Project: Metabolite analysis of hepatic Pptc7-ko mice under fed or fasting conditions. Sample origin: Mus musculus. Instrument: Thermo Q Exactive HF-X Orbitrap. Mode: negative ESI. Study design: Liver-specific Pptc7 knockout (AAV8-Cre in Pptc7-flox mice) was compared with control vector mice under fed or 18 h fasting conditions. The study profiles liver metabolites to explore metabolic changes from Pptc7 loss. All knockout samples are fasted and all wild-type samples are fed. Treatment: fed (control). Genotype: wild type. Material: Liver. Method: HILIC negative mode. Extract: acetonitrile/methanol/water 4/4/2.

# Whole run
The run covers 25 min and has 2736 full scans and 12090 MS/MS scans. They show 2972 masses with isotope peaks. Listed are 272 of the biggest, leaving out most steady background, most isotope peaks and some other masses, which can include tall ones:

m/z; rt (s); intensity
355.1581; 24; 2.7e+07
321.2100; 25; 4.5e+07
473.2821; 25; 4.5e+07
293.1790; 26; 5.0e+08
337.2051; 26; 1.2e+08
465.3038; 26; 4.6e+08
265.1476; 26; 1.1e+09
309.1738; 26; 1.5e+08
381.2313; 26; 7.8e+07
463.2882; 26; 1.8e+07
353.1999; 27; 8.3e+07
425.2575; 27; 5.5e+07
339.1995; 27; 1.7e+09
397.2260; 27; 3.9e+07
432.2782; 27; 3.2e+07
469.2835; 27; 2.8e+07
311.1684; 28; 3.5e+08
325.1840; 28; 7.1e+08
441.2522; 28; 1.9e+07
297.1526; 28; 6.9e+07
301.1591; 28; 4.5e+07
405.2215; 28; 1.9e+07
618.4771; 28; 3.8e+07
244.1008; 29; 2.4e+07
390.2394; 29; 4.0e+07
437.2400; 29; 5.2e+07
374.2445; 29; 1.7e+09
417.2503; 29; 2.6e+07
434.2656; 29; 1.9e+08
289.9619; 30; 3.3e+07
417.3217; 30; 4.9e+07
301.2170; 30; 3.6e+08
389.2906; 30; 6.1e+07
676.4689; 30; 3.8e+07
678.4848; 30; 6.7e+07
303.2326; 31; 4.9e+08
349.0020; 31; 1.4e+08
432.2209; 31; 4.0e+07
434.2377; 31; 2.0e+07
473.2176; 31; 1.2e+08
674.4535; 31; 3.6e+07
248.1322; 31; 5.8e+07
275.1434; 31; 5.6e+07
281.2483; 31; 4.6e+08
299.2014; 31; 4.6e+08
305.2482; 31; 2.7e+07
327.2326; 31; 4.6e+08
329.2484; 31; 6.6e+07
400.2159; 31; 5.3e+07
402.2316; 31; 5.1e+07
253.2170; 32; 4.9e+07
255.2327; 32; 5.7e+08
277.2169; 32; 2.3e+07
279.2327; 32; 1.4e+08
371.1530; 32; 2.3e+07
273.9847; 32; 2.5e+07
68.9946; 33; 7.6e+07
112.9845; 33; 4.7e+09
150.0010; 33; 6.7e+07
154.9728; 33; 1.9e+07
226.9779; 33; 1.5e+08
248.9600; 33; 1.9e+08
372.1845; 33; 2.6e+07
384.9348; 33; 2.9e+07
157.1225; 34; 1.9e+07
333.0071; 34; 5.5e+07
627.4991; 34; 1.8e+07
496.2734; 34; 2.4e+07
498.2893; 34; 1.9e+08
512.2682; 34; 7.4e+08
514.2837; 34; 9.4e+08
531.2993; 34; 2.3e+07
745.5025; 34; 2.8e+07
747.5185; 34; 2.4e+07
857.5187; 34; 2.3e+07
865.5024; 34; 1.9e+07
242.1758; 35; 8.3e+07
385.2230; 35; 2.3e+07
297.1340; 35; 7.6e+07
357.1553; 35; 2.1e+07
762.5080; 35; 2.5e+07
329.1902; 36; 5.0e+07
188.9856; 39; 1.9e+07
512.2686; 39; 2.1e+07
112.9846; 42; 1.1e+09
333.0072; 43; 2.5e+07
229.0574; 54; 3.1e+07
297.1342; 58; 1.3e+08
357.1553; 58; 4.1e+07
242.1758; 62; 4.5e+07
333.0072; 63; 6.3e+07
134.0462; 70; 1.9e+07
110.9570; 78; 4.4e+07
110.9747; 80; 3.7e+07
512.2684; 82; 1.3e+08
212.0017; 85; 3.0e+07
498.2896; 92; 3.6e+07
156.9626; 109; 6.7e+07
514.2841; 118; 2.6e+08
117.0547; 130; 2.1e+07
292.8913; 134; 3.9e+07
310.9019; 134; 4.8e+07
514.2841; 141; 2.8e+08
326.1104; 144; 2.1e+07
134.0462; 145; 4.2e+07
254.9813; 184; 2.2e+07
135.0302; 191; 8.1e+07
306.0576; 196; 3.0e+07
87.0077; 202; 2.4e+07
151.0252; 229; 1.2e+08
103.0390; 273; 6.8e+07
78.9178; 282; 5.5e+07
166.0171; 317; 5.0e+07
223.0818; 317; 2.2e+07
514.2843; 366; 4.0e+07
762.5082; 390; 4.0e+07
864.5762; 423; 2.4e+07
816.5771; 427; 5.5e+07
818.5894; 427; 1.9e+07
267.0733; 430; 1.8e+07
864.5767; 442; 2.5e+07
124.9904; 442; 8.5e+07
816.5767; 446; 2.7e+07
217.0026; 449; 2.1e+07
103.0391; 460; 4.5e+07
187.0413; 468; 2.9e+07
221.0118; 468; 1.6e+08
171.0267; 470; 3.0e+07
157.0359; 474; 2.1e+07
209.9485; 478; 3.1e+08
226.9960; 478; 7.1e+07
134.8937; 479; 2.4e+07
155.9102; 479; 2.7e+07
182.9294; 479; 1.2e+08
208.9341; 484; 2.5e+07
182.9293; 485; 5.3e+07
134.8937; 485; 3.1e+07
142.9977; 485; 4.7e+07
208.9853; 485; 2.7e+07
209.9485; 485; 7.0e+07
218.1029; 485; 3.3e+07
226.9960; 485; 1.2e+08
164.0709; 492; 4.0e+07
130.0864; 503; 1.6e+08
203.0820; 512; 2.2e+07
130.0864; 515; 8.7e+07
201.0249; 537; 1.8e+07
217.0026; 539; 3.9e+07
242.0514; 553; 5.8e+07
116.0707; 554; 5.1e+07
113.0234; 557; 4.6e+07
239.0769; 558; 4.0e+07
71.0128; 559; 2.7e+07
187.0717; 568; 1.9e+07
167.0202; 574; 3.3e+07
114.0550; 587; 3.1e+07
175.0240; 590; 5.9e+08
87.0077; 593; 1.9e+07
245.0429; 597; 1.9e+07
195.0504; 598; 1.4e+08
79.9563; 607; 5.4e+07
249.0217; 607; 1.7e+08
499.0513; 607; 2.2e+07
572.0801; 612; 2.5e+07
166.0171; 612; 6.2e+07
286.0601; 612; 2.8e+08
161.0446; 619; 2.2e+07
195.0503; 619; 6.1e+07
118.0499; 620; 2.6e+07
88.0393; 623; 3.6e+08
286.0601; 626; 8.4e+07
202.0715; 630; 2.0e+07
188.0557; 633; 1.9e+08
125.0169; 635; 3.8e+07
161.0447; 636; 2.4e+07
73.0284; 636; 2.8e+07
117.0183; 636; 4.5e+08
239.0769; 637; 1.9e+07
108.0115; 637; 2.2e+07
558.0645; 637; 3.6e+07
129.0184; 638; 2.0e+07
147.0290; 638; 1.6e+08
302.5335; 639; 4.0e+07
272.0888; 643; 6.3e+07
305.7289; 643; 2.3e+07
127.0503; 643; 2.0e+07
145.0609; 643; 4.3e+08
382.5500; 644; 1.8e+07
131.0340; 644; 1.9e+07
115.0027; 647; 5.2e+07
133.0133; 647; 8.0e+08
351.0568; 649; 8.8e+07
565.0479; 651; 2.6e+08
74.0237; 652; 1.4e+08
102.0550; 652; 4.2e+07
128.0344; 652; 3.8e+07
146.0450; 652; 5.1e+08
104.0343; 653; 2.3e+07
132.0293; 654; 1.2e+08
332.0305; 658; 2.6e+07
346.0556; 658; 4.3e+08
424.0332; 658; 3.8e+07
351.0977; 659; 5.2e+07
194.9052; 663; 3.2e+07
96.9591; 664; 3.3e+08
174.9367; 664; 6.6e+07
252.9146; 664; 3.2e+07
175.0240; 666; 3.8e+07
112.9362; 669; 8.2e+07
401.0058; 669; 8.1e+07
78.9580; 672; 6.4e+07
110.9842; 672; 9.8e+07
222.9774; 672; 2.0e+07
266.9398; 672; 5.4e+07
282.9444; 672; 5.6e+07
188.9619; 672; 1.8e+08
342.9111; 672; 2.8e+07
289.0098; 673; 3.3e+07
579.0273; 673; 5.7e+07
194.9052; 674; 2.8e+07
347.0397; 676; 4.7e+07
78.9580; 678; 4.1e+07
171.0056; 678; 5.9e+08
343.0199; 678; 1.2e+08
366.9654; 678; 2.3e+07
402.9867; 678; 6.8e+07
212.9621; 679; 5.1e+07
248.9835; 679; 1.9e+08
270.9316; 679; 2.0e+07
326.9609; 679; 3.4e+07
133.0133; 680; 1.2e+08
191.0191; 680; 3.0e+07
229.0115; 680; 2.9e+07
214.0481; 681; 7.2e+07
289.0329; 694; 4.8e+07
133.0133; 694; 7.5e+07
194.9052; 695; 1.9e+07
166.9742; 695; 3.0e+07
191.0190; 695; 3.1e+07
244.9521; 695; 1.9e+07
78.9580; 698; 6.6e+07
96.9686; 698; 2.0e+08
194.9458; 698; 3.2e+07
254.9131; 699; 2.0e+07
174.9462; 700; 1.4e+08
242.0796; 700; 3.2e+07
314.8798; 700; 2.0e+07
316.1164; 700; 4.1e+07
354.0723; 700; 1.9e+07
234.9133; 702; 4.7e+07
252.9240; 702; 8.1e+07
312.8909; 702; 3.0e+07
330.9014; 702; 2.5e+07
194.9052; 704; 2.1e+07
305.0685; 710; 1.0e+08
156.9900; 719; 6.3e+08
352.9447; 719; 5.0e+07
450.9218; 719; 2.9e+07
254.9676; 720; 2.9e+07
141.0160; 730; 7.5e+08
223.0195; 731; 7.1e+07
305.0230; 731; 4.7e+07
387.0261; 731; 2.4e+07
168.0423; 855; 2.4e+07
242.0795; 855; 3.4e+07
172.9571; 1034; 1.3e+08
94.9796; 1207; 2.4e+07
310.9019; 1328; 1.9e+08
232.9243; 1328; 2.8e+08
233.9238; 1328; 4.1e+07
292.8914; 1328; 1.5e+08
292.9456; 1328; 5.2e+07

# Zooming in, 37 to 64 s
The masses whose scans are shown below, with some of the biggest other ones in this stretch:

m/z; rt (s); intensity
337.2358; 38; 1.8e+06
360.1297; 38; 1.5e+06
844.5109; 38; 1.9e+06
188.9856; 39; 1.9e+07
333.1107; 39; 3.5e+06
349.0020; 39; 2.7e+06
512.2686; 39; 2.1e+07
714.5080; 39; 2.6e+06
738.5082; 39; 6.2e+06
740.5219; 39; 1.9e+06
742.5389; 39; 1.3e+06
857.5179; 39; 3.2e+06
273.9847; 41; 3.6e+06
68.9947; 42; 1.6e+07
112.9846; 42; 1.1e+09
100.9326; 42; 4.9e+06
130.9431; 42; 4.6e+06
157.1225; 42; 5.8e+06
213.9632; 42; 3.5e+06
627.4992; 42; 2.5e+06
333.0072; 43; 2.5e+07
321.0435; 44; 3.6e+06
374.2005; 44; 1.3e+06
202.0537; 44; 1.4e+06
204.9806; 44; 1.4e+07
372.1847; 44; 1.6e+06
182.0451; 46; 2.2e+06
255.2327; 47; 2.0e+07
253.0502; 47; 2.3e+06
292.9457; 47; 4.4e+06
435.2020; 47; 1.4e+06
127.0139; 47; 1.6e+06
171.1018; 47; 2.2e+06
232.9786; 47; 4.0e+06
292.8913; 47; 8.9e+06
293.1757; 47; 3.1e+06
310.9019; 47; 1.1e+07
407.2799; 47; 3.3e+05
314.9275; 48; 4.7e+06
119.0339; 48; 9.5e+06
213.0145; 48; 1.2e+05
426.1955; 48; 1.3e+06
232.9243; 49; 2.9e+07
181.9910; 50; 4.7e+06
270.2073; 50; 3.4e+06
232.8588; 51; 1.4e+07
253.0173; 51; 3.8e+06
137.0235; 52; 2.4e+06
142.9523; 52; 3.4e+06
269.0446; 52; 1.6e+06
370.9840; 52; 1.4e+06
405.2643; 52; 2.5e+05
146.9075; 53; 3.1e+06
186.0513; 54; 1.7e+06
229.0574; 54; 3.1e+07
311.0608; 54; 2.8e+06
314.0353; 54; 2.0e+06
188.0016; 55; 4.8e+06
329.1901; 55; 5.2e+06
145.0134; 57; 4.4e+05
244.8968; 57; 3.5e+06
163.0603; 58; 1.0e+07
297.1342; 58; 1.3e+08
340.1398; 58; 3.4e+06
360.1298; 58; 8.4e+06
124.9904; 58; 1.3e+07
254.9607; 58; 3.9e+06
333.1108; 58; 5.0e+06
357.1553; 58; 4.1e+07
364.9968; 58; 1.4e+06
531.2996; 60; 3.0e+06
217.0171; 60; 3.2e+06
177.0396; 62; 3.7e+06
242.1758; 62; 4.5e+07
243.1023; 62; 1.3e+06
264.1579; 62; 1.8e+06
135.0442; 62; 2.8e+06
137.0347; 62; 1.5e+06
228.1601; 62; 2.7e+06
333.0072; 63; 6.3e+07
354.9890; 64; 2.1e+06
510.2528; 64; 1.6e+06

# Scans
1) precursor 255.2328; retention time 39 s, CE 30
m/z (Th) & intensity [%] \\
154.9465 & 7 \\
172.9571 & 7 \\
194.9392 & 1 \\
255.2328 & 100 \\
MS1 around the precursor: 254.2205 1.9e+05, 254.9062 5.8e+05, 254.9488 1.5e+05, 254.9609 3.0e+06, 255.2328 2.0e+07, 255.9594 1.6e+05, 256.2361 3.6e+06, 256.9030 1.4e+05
Likely formula C16H32O2 ([M-H]-, ion C16H31O2-).

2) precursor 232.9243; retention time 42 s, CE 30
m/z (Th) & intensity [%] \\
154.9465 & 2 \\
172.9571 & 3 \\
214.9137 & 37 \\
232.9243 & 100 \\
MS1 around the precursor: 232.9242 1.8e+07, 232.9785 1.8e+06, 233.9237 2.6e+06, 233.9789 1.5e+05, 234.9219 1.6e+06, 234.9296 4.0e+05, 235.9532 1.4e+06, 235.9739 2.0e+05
Reads as inorganic or metal-containing ion. Estimated probability 0.80.

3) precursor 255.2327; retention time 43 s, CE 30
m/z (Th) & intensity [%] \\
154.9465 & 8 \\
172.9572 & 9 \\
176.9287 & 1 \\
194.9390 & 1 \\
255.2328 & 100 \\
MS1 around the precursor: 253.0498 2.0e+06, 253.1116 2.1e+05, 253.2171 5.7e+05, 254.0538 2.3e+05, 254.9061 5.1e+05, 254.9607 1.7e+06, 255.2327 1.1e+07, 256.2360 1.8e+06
Likely formula C16H32O2 ([M-H]-, ion C16H31O2-).

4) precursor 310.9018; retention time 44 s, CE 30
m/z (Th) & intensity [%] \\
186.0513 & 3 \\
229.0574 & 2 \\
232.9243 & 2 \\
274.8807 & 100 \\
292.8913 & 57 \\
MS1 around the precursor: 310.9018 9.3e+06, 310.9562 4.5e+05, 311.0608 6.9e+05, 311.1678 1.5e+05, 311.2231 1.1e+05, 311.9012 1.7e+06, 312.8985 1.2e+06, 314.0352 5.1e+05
Reads as inorganic or metal-containing ion. Estimated probability 0.80.

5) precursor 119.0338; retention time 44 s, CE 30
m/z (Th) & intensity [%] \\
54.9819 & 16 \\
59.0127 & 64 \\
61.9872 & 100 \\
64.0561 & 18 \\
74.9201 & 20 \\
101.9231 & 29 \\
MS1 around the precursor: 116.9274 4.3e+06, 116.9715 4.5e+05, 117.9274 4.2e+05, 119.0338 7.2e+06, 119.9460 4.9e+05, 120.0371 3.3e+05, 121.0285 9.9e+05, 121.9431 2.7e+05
The ion at 59.0127 would be the monomer if this is a proton-bound dimer. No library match. No formula scored well. Losses from the precursor: C2H4O2 to 59.0127.

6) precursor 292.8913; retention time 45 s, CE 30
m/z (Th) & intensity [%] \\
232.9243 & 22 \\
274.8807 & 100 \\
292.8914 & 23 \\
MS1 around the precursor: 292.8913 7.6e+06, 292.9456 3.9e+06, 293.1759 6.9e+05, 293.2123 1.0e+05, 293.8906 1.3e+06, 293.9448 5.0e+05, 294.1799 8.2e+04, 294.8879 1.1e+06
Reads as inorganic or metal-containing ion. Estimated probability 0.80.

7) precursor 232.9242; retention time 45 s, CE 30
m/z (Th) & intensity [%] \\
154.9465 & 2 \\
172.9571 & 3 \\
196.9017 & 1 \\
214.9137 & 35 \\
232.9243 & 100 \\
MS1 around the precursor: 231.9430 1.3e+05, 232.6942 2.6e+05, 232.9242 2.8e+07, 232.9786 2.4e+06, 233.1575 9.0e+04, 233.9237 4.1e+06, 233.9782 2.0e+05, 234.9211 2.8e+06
Reads as inorganic or metal-containing ion. Estimated probability 0.80.

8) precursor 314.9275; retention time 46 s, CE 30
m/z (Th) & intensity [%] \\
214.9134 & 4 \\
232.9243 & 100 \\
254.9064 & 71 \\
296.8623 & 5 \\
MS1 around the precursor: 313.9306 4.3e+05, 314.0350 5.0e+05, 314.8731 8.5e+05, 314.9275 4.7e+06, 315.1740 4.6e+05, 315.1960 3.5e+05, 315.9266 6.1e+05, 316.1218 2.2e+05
Reads as inorganic or metal-containing ion. Estimated probability 0.80.

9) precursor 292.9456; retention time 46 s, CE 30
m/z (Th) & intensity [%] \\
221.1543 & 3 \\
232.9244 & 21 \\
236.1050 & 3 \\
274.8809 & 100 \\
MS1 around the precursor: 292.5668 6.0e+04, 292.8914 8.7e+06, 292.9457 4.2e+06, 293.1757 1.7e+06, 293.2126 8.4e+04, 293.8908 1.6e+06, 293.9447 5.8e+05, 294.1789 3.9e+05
Reads as inorganic or metal-containing ion. Estimated probability 0.80. The spectrum may be mixed.

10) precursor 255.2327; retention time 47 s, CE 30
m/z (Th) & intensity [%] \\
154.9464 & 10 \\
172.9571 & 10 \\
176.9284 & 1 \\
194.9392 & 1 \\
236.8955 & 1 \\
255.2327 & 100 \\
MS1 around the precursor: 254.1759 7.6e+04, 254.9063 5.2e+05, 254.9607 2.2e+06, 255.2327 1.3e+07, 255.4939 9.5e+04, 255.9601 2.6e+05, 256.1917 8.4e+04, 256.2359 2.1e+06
Likely formula C16H32O2 ([M-H]-, ion C16H31O2-).

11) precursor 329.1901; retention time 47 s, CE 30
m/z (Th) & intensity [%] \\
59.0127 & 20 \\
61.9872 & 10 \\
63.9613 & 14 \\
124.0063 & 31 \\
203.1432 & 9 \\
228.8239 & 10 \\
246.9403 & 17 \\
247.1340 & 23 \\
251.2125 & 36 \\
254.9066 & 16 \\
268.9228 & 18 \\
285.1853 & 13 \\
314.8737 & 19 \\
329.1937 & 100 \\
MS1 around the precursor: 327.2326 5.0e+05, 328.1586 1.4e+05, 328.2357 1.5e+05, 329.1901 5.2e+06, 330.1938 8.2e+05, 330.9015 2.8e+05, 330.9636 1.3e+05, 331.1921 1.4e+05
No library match. Tentative formulas, best first: C16H29N2O3S-, score 0.57. Assuming C16H29N2O3S-: fragments: 251.2125 C15H27N2O-, 124.0063 C2H6NO3S-.

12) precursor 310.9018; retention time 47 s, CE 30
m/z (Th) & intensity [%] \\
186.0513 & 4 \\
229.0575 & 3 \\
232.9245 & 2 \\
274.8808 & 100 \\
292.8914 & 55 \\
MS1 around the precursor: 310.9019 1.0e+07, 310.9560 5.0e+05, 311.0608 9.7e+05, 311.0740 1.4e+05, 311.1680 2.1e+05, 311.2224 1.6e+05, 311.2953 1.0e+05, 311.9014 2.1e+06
Reads as inorganic or metal-containing ion. Estimated probability 0.80.

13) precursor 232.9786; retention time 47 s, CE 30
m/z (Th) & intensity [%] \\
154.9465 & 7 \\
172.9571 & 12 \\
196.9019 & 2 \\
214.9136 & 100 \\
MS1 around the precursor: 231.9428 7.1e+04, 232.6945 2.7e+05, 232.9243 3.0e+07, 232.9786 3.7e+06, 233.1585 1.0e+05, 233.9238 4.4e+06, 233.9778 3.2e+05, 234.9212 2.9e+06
Reads as inorganic or metal-containing ion. Estimated probability 0.80. The spectrum may be mixed.

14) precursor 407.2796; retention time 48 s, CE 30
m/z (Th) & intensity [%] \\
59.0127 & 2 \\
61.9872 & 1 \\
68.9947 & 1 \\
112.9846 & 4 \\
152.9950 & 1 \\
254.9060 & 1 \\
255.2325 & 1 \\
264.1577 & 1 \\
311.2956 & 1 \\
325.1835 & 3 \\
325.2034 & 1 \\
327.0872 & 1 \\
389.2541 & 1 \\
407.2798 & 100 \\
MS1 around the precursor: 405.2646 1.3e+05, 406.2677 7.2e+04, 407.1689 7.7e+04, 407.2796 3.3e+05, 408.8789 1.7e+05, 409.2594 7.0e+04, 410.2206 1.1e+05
The ion is C24H39O5-. A better scan would help confirm this.

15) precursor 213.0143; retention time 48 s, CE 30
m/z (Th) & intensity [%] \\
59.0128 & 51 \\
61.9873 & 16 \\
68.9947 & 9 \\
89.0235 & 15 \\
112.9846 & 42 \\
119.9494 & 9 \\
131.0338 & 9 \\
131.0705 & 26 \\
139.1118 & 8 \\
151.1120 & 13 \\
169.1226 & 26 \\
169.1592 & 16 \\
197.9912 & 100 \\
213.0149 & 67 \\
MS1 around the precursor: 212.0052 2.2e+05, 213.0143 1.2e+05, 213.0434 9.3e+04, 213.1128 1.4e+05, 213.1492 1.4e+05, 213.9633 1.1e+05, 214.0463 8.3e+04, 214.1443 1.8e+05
Tentative composition C7H5N2O6-. This spectrum alone may not be enough to confirm it. The spectrum may be mixed.

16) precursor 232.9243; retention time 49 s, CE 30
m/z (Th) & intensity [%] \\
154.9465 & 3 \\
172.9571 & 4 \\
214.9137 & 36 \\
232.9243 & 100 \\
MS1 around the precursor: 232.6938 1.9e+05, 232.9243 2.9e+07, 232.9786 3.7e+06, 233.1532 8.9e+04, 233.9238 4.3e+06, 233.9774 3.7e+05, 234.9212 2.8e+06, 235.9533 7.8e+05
Reads as inorganic or metal-containing ion. Estimated probability 0.80.

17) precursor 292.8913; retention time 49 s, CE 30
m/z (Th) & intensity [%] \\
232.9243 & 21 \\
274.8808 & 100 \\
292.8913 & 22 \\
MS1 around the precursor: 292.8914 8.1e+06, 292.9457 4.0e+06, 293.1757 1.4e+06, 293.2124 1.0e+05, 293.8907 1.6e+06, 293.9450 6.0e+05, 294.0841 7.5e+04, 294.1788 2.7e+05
Reads as inorganic or metal-containing ion. Estimated probability 0.80.

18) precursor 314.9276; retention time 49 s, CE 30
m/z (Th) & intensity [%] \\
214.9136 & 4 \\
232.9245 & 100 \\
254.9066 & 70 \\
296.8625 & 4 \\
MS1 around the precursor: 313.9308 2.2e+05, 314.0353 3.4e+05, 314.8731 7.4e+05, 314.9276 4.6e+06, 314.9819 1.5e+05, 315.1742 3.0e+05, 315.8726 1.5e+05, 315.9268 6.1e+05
Reads as inorganic or metal-containing ion. Estimated probability 0.80.

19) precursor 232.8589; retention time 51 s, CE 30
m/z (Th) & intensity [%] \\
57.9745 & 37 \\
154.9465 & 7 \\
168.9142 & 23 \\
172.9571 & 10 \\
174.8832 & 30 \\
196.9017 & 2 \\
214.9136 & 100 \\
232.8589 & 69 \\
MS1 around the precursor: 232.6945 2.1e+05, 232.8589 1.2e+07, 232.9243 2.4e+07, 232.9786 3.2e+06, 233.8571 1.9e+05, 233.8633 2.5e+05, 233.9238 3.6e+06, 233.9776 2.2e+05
Reads as inorganic or metal-containing ion. Estimated probability 0.80. The spectrum may be mixed.

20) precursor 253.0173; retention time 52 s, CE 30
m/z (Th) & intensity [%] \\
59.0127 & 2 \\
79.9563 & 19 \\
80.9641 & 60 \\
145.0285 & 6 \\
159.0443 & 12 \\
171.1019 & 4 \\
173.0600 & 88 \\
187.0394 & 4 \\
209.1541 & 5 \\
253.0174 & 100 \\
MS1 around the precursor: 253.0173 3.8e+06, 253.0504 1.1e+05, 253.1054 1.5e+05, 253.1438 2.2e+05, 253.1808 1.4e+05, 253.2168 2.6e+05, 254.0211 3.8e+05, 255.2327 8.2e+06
Fragment formulas: 173.0600 C11H9O2-, 159.0443 C10H7O2-, 80.9641 HO3S-. Likely formula C11H10O5S ([M-H]-, ion C11H9O5S-). Estimated probability 0.98. Likely class: Naphthalenes.
Chance of each structure for C11H10O5S [M-H]-:
- Cc1cc(OS(=O)(=O)O)c2ccccc2c1O (in silico) 0.15
- 1,4-dihydroxy-3-methylnaphthalene-2-sulfonic acid, Cc1c(S(=O)(=O)O)c(O)c2ccccc2c1O 0.06
- menadione sulfonic acid, CC1(S(=O)(=O)O)CC(=O)c2ccccc2C1=O 0.04
- (4-hydroxy-2-methylnaphthalen-1-yl) hydrogen sulfate, Cc1cc(O)c2ccccc2c1OS(=O)(=O)O (in silico) 0.03
- none of these 0.72

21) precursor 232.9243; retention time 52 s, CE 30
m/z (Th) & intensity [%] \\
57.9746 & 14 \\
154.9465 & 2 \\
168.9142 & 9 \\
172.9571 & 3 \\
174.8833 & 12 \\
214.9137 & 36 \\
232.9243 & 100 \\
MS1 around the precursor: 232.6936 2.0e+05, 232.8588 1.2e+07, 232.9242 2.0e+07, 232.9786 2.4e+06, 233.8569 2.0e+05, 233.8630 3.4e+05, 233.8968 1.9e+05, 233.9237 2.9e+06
Reads as inorganic or metal-containing ion. Estimated probability 0.80.

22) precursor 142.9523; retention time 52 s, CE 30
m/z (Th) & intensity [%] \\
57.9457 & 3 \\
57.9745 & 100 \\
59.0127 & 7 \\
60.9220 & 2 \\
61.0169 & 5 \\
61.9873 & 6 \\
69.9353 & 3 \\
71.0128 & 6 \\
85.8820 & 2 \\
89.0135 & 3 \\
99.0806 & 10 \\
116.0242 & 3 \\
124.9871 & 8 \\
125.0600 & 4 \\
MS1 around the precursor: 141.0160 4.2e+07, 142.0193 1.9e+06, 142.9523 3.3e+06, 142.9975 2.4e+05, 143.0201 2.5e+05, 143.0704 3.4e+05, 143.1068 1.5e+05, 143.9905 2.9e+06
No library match. No formula scored well.

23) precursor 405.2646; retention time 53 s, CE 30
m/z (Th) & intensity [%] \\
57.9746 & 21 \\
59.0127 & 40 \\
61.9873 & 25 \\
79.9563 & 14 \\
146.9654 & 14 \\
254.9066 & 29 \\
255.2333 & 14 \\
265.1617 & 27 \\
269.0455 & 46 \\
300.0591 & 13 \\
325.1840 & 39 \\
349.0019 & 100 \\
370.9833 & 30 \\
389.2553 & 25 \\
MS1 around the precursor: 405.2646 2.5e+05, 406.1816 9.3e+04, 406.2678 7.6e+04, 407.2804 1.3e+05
Tentative composition C24H37O5-. Much of the strong signal is not assigned to this ion.

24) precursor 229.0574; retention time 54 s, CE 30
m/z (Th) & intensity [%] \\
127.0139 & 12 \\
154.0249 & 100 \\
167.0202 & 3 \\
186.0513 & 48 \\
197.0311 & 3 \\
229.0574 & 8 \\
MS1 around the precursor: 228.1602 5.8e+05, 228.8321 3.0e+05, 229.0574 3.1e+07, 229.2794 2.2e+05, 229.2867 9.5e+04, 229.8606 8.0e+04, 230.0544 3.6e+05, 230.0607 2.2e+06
Peaks explained: 186.0513 C6H8N3O4-, 154.0249 C5H4N3O3-, 127.0139 C4H3N2O3-. Likely formula C7H10N4O5 ([M-H]-, ion C7H9N4O5-). Estimated probability 0.98.
Chance of each structure for C7H10N4O5 [M-H]-:
- 4,5-dimethoxy-7,9-dihydro-3H-purine-2,6,8-trione, COC12NC(=O)NC(=O)C1(OC)NC(=O)N2 0.36
- (5-methoxy-1-methyl-2,4,6-trioxo-1,3-diazinan-5-yl)urea, COC1(NC(N)=O)C(=O)NC(=O)N(C)C1=O 0.04
- 1-(5-methoxy-2,4,6-trioxo-1,3-diazinan-5-yl)-3-methylurea, CNC(=O)NC1(OC)C(=O)NC(=O)NC1=O 0.03
- none of these 0.57

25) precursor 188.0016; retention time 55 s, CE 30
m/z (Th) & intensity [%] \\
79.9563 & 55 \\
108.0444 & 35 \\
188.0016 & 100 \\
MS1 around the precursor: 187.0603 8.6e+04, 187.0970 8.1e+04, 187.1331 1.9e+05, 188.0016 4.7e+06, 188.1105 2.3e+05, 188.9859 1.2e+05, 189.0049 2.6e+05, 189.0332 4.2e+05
Likely formula C6H7NO4S ([M-H]-, ion C6H6NO4S-). Estimated probability 1.00.
Chance of each structure for C6H7NO4S [M-H]-:
- 2-Aminophenyl sulfate, Nc1ccccc1OS(=O)(=O)O 0.09
- 2-aminophenol-4-sulfonic acid, Nc1cc(S(=O)(=O)O)ccc1O 0.05
- none of these 0.86

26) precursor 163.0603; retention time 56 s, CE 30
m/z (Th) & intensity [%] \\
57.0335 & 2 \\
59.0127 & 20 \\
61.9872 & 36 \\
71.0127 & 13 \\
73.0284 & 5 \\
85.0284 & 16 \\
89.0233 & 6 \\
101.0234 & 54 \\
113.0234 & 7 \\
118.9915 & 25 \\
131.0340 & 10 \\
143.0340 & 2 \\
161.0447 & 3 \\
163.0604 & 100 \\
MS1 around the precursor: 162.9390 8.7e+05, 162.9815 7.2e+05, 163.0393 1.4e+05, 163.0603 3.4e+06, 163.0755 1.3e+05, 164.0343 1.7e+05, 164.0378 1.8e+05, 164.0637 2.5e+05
Assigned product ions: 101.0234 C4H5O3-, 85.0284 C4H5O2-, 59.0127 C2H3O2-. The ion is C6H11O5-. Estimated probability 1.00. Likely class: Organooxygen compounds.

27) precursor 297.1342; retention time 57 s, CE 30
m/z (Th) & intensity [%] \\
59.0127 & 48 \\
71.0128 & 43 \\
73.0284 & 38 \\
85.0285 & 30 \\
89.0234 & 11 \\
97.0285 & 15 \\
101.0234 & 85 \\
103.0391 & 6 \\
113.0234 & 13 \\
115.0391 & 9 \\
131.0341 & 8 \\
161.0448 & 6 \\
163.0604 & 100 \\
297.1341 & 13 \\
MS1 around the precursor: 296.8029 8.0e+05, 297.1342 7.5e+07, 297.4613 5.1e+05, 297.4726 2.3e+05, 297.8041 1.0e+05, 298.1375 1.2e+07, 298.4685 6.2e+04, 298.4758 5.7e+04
The ion is C15H21O6-. Estimated probability 1.00.

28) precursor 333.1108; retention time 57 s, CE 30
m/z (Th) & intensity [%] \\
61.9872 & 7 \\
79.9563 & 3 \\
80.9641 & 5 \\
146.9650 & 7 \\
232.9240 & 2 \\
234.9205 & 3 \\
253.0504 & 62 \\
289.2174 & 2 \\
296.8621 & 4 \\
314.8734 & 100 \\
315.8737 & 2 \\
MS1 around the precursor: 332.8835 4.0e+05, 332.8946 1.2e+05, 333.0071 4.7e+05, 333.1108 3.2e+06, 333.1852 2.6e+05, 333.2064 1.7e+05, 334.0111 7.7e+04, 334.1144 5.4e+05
Elutes with scan 27, and together they fit one molecule, C15H22O6, as [M-H]- there and [M+Cl]- here. The ion is then C15H22ClO6-.

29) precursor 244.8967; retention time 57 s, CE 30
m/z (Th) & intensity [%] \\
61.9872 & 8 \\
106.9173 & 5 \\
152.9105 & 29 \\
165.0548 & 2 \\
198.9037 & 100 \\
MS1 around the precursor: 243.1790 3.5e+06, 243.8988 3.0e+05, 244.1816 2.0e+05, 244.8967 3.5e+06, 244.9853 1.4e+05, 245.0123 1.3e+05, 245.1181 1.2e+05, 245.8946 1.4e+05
Reads as inorganic or metal-containing ion. Estimated probability 0.80.

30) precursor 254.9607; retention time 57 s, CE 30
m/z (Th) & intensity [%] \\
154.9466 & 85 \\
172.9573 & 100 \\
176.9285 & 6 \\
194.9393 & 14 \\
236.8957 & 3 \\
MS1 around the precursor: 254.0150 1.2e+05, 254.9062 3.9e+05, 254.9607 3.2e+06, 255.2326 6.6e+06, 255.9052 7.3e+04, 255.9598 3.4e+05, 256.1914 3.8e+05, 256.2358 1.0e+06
Reads as inorganic or metal-containing ion. Estimated probability 0.80. The spectrum may be mixed.

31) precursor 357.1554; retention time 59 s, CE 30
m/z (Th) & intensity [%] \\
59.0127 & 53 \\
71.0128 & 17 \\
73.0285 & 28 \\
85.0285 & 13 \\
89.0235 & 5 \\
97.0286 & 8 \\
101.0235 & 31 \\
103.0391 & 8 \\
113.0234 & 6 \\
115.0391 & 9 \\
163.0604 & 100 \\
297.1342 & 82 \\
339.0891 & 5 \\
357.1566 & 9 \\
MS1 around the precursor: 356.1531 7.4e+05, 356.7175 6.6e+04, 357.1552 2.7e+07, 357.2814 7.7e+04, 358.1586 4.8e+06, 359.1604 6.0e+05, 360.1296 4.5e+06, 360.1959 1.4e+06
Elutes with scan 27, and together they fit one molecule, C15H22O6, as [M-H]- there and [M+CH3COO]- here. So this ion is probably C17H25O8-.

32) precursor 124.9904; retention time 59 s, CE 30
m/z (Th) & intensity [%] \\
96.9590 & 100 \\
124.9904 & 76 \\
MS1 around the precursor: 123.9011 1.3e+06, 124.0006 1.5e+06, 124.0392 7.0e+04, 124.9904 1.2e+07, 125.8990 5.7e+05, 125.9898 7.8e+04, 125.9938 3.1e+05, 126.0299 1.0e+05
Likely formula C2H6O4S ([M-H]-, ion C2H5O4S-). A better scan would help confirm this. Estimated probability 0.78.
Chance of each structure for C2H6O4S [M-H]-:
- Isethionic acid, O=S(=O)(O)CCO 0.39
- Ethyl sulfate, CCOS(=O)(=O)O 0.15
- none of these 0.46

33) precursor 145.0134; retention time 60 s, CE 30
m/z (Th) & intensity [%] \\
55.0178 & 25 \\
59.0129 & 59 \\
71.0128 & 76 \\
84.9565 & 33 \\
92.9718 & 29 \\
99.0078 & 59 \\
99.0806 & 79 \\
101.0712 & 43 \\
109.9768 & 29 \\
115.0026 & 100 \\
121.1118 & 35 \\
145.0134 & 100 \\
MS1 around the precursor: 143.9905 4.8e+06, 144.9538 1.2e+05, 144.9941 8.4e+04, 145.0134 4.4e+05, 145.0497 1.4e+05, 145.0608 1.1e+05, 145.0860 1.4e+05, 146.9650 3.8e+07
The ion is C5H5O5-. Estimated probability 0.91.

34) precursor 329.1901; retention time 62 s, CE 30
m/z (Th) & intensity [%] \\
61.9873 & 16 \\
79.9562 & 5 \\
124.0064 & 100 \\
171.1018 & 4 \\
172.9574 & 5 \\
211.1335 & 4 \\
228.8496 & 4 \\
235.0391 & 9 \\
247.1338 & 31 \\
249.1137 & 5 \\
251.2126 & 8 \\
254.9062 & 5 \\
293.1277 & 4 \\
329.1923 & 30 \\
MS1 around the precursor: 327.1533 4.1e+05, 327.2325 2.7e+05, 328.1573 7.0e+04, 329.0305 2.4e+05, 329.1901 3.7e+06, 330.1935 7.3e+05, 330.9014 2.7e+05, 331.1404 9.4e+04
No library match. Tentative formulas, best first: C16H29N2O3S-, score 0.32.

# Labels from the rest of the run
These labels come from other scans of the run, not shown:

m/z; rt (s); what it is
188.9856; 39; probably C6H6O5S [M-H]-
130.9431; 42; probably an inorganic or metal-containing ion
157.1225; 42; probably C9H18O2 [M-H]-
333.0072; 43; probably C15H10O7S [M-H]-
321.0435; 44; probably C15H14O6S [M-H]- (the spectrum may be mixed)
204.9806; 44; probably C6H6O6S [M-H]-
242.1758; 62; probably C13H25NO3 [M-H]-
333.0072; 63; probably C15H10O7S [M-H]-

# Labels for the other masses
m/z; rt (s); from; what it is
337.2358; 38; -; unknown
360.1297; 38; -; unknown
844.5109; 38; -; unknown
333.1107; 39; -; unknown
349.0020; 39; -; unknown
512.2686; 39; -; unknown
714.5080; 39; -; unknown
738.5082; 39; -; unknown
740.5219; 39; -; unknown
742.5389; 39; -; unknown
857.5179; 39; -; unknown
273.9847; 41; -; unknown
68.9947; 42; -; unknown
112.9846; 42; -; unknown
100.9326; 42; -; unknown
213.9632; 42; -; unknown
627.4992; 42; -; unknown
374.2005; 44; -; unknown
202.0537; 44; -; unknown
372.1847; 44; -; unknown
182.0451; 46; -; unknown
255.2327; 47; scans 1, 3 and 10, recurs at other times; probably C16H32O2 [M-H]- (perhaps background, or a peak's tail)
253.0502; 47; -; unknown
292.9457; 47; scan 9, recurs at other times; probably an inorganic or metal-containing ion (perhaps background, or a peak's tail)
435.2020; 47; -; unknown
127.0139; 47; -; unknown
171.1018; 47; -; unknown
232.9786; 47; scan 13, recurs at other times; probably an inorganic or metal-containing ion (perhaps background, or a peak's tail)
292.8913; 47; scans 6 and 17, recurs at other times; probably an inorganic or metal-containing ion (perhaps background, or a peak's tail)
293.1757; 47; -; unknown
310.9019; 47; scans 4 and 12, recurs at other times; probably an inorganic or metal-containing ion (perhaps background, or a peak's tail)
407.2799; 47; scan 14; probably C24H39O5-
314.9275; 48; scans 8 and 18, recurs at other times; probably an inorganic or metal-containing ion (perhaps background, or a peak's tail)
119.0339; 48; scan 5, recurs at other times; unknown (perhaps background, or a peak's tail)
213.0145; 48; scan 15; tentatively C7H5N2O6- (the spectrum may be mixed)
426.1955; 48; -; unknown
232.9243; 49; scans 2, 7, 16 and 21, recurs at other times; probably an inorganic or metal-containing ion (perhaps background, or a peak's tail)
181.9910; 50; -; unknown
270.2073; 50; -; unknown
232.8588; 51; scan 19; probably an inorganic or metal-containing ion
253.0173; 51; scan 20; probably C11H10O5S [M-H]-
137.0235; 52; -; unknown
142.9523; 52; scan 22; unknown
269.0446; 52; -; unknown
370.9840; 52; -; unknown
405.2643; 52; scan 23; tentatively C24H37O5- (the spectrum may be mixed)
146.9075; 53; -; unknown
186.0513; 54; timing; probably an in-source fragment of the molecule that gives 229.0574 (C7H10N4O5)
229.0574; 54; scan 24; probably C7H10N4O5 [M-H]-
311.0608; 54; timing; probably [M-H+CH3COONa]- of the molecule that gives 229.0574 (C7H10N4O5)
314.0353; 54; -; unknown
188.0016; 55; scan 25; probably C6H7NO4S [M-H]-
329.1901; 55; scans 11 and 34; unknown
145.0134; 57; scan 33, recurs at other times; C5H5O5- (perhaps background, or a peak's tail)
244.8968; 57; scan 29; probably an inorganic or metal-containing ion
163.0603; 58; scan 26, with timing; C6H11O5-, probably an in-source fragment of the molecule that gives 297.1342 (C15H22O6)
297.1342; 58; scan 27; C15H21O6-, which with 357.1553, 333.1108, 360.1298 and 163.0603 fits [M-H]- of C15H22O6
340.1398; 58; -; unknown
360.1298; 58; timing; probably [M+NO3]- of the molecule that gives 297.1342 (C15H22O6)
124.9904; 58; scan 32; probably C2H6O4S [M-H]-
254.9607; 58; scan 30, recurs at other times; probably an inorganic or metal-containing ion (perhaps background, or a peak's tail)
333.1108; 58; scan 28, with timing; probably [M+Cl]- of the molecule that gives 297.1342 (C15H22O6)
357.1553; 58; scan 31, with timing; probably [M+CH3COO]- of the molecule that gives 297.1342 (C15H22O6)
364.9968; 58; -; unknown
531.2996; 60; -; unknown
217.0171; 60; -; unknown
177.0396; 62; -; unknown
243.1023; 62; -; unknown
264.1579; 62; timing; probably [M+Na-2H]- of the molecule that gives 242.1758 (C13H25NO3)
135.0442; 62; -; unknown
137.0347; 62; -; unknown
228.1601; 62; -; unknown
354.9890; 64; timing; probably [M+Na-2H]- of the molecule that gives 333.0072 (C15H10O7S)
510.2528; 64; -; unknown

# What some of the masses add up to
- At 54 s, 3 masses probably come from one molecule, C7H10N4O5: 229.0574 [M-H]-, 311.0608 [M-H+CH3COONa]- and 186.0513 fragment.
- At 58 s, 5 masses probably come from one molecule, C15H22O6: 297.1342 [M-H]-, 357.1553 [M+CH3COO]-, 333.1108 [M+Cl]-, 360.1298 [M+NO3]- and 163.0603 fragment.
- At 62 s, 2 masses probably come from one molecule, C13H25NO3: 242.1758 [M-H]- and 264.1579 [M+Na-2H]-.
- At 63 s, 2 masses probably come from one molecule, C15H10O7S: 333.0072 [M-H]- and 354.9890 [M+Na-2H]-.